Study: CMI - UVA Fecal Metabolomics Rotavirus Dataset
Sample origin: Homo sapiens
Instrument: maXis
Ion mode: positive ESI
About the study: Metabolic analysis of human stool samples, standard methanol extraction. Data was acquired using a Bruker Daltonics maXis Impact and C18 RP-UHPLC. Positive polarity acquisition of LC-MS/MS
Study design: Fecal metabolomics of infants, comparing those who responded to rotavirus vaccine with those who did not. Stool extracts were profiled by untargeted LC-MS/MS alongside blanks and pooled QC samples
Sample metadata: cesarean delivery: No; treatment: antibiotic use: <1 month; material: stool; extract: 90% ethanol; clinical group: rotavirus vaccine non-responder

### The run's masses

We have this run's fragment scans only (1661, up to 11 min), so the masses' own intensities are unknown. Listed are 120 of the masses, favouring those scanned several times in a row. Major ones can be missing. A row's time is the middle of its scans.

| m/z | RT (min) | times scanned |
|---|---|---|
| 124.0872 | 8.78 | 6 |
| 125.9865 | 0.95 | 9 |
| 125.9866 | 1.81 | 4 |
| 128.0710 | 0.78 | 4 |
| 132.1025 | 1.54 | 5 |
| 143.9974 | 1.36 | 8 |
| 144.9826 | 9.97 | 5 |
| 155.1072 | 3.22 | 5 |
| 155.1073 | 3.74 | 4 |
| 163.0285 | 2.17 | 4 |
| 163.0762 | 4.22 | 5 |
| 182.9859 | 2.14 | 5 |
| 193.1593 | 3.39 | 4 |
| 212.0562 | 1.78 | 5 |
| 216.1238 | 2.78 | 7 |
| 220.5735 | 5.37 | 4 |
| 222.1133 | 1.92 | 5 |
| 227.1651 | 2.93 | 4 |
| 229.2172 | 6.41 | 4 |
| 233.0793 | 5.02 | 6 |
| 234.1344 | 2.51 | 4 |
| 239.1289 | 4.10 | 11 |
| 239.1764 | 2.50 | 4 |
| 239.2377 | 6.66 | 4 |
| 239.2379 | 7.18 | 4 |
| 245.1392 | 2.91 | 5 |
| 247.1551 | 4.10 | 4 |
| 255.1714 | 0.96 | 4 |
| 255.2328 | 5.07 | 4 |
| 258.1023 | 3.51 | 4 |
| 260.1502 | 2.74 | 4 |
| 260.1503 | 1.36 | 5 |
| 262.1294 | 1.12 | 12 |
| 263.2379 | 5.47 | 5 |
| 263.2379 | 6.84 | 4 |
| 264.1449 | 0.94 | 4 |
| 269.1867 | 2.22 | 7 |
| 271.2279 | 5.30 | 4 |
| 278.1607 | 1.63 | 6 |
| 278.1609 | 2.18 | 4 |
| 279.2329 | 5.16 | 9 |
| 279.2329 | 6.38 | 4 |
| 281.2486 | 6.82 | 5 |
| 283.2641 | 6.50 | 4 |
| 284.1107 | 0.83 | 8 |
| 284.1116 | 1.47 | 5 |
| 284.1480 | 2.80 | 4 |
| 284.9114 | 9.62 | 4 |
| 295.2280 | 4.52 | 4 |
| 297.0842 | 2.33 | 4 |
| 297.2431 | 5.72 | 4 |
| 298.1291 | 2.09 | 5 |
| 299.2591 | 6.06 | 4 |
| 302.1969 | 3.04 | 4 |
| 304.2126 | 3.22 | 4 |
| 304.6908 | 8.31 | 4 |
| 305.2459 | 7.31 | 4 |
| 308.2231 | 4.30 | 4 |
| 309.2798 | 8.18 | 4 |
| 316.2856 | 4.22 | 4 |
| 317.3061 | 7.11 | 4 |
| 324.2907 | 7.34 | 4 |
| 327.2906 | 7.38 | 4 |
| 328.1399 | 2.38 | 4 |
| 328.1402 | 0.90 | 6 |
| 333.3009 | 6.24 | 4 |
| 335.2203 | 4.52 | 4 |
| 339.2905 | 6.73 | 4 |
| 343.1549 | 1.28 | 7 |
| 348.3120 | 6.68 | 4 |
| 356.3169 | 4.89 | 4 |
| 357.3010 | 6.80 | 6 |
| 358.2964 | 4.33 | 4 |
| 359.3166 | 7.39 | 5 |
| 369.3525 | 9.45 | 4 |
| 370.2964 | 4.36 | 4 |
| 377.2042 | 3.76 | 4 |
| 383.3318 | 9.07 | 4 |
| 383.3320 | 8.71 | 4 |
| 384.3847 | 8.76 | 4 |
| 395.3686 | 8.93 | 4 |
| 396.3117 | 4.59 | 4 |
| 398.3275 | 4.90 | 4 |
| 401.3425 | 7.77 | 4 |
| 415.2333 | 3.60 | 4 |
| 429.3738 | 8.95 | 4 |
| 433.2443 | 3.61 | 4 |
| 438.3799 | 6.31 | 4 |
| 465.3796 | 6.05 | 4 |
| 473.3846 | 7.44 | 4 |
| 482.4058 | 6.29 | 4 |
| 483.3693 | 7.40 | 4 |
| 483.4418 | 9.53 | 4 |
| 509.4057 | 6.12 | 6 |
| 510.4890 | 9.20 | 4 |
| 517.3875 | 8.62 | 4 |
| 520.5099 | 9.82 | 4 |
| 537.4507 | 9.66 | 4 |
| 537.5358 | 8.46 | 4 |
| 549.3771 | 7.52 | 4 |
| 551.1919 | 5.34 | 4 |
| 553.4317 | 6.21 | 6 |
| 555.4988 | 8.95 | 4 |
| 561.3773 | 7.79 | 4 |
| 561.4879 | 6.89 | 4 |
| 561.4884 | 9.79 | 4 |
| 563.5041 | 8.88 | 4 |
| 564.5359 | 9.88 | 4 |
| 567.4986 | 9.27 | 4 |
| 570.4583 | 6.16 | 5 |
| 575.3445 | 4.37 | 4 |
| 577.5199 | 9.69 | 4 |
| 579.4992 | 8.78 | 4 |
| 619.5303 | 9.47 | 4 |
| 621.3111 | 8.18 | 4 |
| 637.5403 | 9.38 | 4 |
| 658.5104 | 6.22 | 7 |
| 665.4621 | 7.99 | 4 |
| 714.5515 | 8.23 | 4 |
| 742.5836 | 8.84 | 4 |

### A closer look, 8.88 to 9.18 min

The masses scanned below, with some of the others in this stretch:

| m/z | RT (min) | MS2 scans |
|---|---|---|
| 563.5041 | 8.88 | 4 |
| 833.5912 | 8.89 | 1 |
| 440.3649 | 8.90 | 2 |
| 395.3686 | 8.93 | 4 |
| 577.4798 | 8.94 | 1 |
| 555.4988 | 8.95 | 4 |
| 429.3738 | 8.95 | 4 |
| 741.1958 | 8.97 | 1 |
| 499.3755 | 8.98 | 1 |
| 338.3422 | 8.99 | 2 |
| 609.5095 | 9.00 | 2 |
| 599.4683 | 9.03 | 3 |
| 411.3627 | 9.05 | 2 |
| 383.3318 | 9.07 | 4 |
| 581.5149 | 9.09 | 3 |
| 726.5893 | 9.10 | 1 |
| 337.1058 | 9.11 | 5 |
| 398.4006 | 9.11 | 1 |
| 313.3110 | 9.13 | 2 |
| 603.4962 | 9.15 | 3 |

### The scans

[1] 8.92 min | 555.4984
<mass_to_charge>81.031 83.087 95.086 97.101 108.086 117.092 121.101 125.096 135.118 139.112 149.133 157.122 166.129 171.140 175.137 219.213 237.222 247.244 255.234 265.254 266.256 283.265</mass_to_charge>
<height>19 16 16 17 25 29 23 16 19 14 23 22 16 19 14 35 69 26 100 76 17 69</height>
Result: Ion formula probably C34H67O5+. This scan alone may not settle the call.

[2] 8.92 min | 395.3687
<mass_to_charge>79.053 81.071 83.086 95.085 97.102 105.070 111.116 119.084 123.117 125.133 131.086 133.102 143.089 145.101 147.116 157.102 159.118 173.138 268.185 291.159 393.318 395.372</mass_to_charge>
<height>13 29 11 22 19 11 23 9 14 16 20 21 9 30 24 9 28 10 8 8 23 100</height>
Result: Small ions: 157.102 C12H13+, 147.116 C11H15+, 145.101 C11H13+, 131.086 C10H11+, 125.133 C9H17+, 123.117 C9H15+, 105.070 C8H9+, 97.102 C7H13+, 83.086 C6H11+. No confident formula. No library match.

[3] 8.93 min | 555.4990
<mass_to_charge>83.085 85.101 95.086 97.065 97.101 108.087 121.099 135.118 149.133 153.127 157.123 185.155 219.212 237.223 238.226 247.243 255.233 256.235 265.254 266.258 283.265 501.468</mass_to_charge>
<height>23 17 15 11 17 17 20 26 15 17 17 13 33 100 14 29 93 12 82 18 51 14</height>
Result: Composition C34H67O5+; not identified further.
Peak assignments:
83.085 = C6H11+
85.101 = C6H13+
95.086 = C7H11+
97.065 = C6H9O+
97.101 = C7H13+
135.118 = C10H15+
149.133 = C11H17+
153.127 = C10H17O+
157.123 = C9H17O2+
247.243 = C18H31+
255.233 = C16H31O2+
265.254 = C18H33O+
501.468 = C34H61O2+

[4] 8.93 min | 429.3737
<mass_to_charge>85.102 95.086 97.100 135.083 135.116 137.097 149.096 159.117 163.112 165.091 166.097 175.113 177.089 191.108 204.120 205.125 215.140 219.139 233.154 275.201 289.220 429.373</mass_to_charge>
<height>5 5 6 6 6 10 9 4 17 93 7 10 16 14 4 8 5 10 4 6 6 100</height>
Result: Composition C29H49O2+; not identified further. This scan alone may not settle the call.
Peak assignments:
85.102 = C6H13+
95.086 = C7H11+
137.097 = C9H13O+
149.096 = C10H13O+
159.117 = C12H15+
163.112 = C11H15O+
165.091 = C10H13O2+
175.113 = C12H15O+
191.108 = C12H15O2+
233.154 = C15H21O2+
275.201 = C18H27O2+
429.373 = C29H49O2+ (precursor)

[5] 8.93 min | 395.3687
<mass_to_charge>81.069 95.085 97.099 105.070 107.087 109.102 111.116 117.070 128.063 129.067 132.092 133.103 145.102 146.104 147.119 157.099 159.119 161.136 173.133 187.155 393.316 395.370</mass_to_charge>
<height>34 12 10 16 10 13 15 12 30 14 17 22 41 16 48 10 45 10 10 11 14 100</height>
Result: Small ions: 173.133 C13H17+, 117.070 C9H9+, 109.102 C8H13+, 105.070 C8H9+, 95.085 C7H11+. No confident formula. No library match.

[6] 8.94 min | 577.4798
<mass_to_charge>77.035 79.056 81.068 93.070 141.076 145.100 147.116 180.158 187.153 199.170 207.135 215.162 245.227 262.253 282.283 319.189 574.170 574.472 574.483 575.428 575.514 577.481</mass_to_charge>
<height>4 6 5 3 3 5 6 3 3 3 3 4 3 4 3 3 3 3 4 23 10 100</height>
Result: Ion formula probably C34H66NaO5+. Another ion of the same compound would help confirm this.

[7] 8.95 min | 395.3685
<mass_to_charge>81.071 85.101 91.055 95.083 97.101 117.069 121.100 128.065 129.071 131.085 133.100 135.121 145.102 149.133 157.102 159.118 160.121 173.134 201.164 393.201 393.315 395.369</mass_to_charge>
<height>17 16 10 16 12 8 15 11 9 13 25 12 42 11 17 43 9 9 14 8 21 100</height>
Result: Ion formula probably C29H47+.

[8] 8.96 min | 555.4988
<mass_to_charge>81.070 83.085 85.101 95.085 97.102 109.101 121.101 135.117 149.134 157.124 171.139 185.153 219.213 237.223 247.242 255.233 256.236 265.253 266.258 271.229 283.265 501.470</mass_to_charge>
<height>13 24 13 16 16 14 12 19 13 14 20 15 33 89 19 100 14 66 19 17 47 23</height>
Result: Ion formula probably C34H67O5+. This scan alone may not settle the call.
Peak assignments:
81.070 = C6H9+
83.085 = C6H11+
85.101 = C6H13+
95.085 = C7H11+
97.102 = C7H13+
109.101 = C8H13+
121.101 = C9H13+
135.117 = C10H15+
171.139 = C10H19O2+
247.242 = C18H31+
255.233 = C16H31O2+
265.253 = C18H33O+

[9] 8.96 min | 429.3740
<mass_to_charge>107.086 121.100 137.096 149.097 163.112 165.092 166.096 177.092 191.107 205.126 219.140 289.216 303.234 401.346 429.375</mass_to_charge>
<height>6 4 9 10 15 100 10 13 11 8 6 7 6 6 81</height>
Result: Composition C29H49O2+; not identified further.

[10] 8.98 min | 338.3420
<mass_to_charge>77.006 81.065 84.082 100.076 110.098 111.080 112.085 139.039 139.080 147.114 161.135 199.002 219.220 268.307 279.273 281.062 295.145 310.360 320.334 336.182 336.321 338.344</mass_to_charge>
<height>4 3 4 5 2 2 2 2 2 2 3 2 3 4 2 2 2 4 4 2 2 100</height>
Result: Ion formula probably C22H44NO+. This spectrum alone may not be enough to confirm it.

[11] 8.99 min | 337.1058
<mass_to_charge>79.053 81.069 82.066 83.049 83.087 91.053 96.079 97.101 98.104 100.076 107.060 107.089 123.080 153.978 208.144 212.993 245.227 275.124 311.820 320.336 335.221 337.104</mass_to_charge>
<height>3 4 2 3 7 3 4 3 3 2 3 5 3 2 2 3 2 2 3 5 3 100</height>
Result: Ion formula probably C18H18NaO5+.

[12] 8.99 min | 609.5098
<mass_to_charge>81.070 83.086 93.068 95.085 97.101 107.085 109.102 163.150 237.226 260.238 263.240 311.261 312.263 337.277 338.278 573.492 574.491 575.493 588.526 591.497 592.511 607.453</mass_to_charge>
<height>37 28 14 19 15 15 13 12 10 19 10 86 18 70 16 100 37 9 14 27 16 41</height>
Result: Neutral losses: H2O to 591.497. Small ions: 109.102 C8H13+, 97.101 C7H13+, 83.086 C6H11+, 81.070 C6H9+. No confident formula. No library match.

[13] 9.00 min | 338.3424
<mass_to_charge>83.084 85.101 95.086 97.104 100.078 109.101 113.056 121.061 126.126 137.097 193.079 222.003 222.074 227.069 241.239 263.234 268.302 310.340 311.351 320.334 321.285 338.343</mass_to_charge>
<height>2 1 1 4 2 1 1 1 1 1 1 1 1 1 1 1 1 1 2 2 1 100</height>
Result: Small ions: 137.097 C9H13O+, 109.101 C8H13+, 95.086 C7H11+, 85.101 C6H13+. No confident formula. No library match.

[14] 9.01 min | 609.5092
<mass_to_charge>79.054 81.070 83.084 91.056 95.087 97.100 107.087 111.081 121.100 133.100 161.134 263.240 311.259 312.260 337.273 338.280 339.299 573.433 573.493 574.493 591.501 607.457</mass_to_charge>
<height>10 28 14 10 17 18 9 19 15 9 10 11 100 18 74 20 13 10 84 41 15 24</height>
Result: Ion C37H69O6+, likely [M+H]+ of C37H68O6; structure open.

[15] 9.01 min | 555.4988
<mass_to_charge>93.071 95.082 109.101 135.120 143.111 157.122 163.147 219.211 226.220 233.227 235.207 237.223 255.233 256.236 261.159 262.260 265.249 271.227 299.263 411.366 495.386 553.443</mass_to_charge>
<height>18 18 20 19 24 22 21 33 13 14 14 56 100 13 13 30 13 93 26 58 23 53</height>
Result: Ion formula probably C34H67O5+.

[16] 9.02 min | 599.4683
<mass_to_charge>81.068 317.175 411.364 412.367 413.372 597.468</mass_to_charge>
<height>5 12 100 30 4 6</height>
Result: Ion C38H63O5+, likely [M+H]+ of C38H62O5; structure open. This scan alone may not settle the call.
Peak assignments:
317.175 = C19H25O4+
411.364 = C29H47O+
Ranked candidates for C38H62O5 [M+H]+:
CCC(CCC(C)C1CCC2C3C(=O)C=C4CC(OC(=O)CCCCCCCC(=O)O)CCC4(C)C3CCC12C)C(C)C (in silico) 0.10
CCCCCCCCCCCCC=CC12C(=O)OC3(C)OC4(C)OC(=O)C(=CC1CCCCCCCCCCCC)C4C32 0.05
not listed 0.85

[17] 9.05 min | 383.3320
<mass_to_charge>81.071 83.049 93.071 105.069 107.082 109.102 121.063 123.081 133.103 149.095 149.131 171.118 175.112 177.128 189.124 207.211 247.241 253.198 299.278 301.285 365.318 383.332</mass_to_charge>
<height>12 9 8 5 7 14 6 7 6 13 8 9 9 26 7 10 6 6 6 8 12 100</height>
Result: Composition C27H43O+; not identified further.

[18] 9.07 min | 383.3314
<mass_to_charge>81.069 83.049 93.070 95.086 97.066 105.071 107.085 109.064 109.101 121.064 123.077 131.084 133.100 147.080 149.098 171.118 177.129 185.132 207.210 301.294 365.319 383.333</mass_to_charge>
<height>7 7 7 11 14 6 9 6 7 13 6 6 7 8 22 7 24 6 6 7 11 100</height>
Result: Composition C27H43O+; not identified further.

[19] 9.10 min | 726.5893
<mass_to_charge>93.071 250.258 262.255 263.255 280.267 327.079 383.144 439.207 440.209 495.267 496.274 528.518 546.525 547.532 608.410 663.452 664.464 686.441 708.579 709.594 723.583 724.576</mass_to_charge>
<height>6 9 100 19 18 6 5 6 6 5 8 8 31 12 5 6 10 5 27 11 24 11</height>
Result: Composition C42H80NO8+; not identified further. This scan alone may not settle the call.

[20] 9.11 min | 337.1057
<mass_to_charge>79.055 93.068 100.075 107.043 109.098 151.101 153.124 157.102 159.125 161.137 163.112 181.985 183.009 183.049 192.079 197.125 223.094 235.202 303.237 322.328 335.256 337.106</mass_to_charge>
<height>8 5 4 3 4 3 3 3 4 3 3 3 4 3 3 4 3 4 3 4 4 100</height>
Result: Ion C18H18NaO5+, likely [M+Na]+ of C18H18O5; structure open.

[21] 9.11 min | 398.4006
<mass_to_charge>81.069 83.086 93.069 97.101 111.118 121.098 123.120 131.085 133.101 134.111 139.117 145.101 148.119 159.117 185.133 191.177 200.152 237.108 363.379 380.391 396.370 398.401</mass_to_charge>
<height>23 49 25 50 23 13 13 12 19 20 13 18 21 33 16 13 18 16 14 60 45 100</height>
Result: Composition C25H52NO2+; not identified further.

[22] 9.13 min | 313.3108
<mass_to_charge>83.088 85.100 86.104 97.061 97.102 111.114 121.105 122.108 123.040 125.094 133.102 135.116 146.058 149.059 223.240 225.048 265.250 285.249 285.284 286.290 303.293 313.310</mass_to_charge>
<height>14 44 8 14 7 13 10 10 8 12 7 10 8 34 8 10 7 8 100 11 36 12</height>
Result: Ion C20H41O2+, likely [M+H]+ of C20H40O2; structure open. Some main peaks are unassigned, so the spectrum may be mixed.

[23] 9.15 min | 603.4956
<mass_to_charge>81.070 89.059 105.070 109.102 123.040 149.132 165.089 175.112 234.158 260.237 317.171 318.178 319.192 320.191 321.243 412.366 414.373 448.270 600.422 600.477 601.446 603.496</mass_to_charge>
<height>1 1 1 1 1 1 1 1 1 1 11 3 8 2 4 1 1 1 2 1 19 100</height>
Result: Ion formula probably C36H68NaO5+. Another ion of the same compound would help confirm this.

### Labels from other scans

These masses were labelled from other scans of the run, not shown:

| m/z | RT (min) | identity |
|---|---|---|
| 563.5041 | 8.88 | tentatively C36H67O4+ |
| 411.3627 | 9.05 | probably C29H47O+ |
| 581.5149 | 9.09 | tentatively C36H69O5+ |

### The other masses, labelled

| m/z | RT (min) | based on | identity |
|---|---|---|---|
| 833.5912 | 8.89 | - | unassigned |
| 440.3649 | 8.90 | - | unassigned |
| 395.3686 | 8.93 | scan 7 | tentatively C29H47+ |
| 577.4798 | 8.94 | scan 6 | tentatively C34H66NaO5+ |
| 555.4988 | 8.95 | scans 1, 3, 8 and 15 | tentatively C34H67O5+ |
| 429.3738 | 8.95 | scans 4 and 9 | probably C29H49O2+ |
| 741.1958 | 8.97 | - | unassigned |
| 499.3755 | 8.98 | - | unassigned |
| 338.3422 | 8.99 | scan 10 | tentatively C22H44NO+ |
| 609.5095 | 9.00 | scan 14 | probably C37H68O6 [M+H]+ |
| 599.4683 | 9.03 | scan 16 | probably C38H62O5 [M+H]+ |
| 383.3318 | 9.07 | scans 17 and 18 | probably C27H43O+ |
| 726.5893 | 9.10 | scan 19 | probably C42H80NO8+ |
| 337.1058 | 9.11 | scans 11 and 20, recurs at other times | probably C18H18O5 [M+Na]+ (perhaps background, or a peak's tail) |
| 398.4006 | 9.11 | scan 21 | probably C25H52NO2+ |
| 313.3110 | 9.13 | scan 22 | probably C20H40O2 [M+H]+ (the spectrum may be mixed) |
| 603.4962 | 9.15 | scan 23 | tentatively C36H68NaO5+ |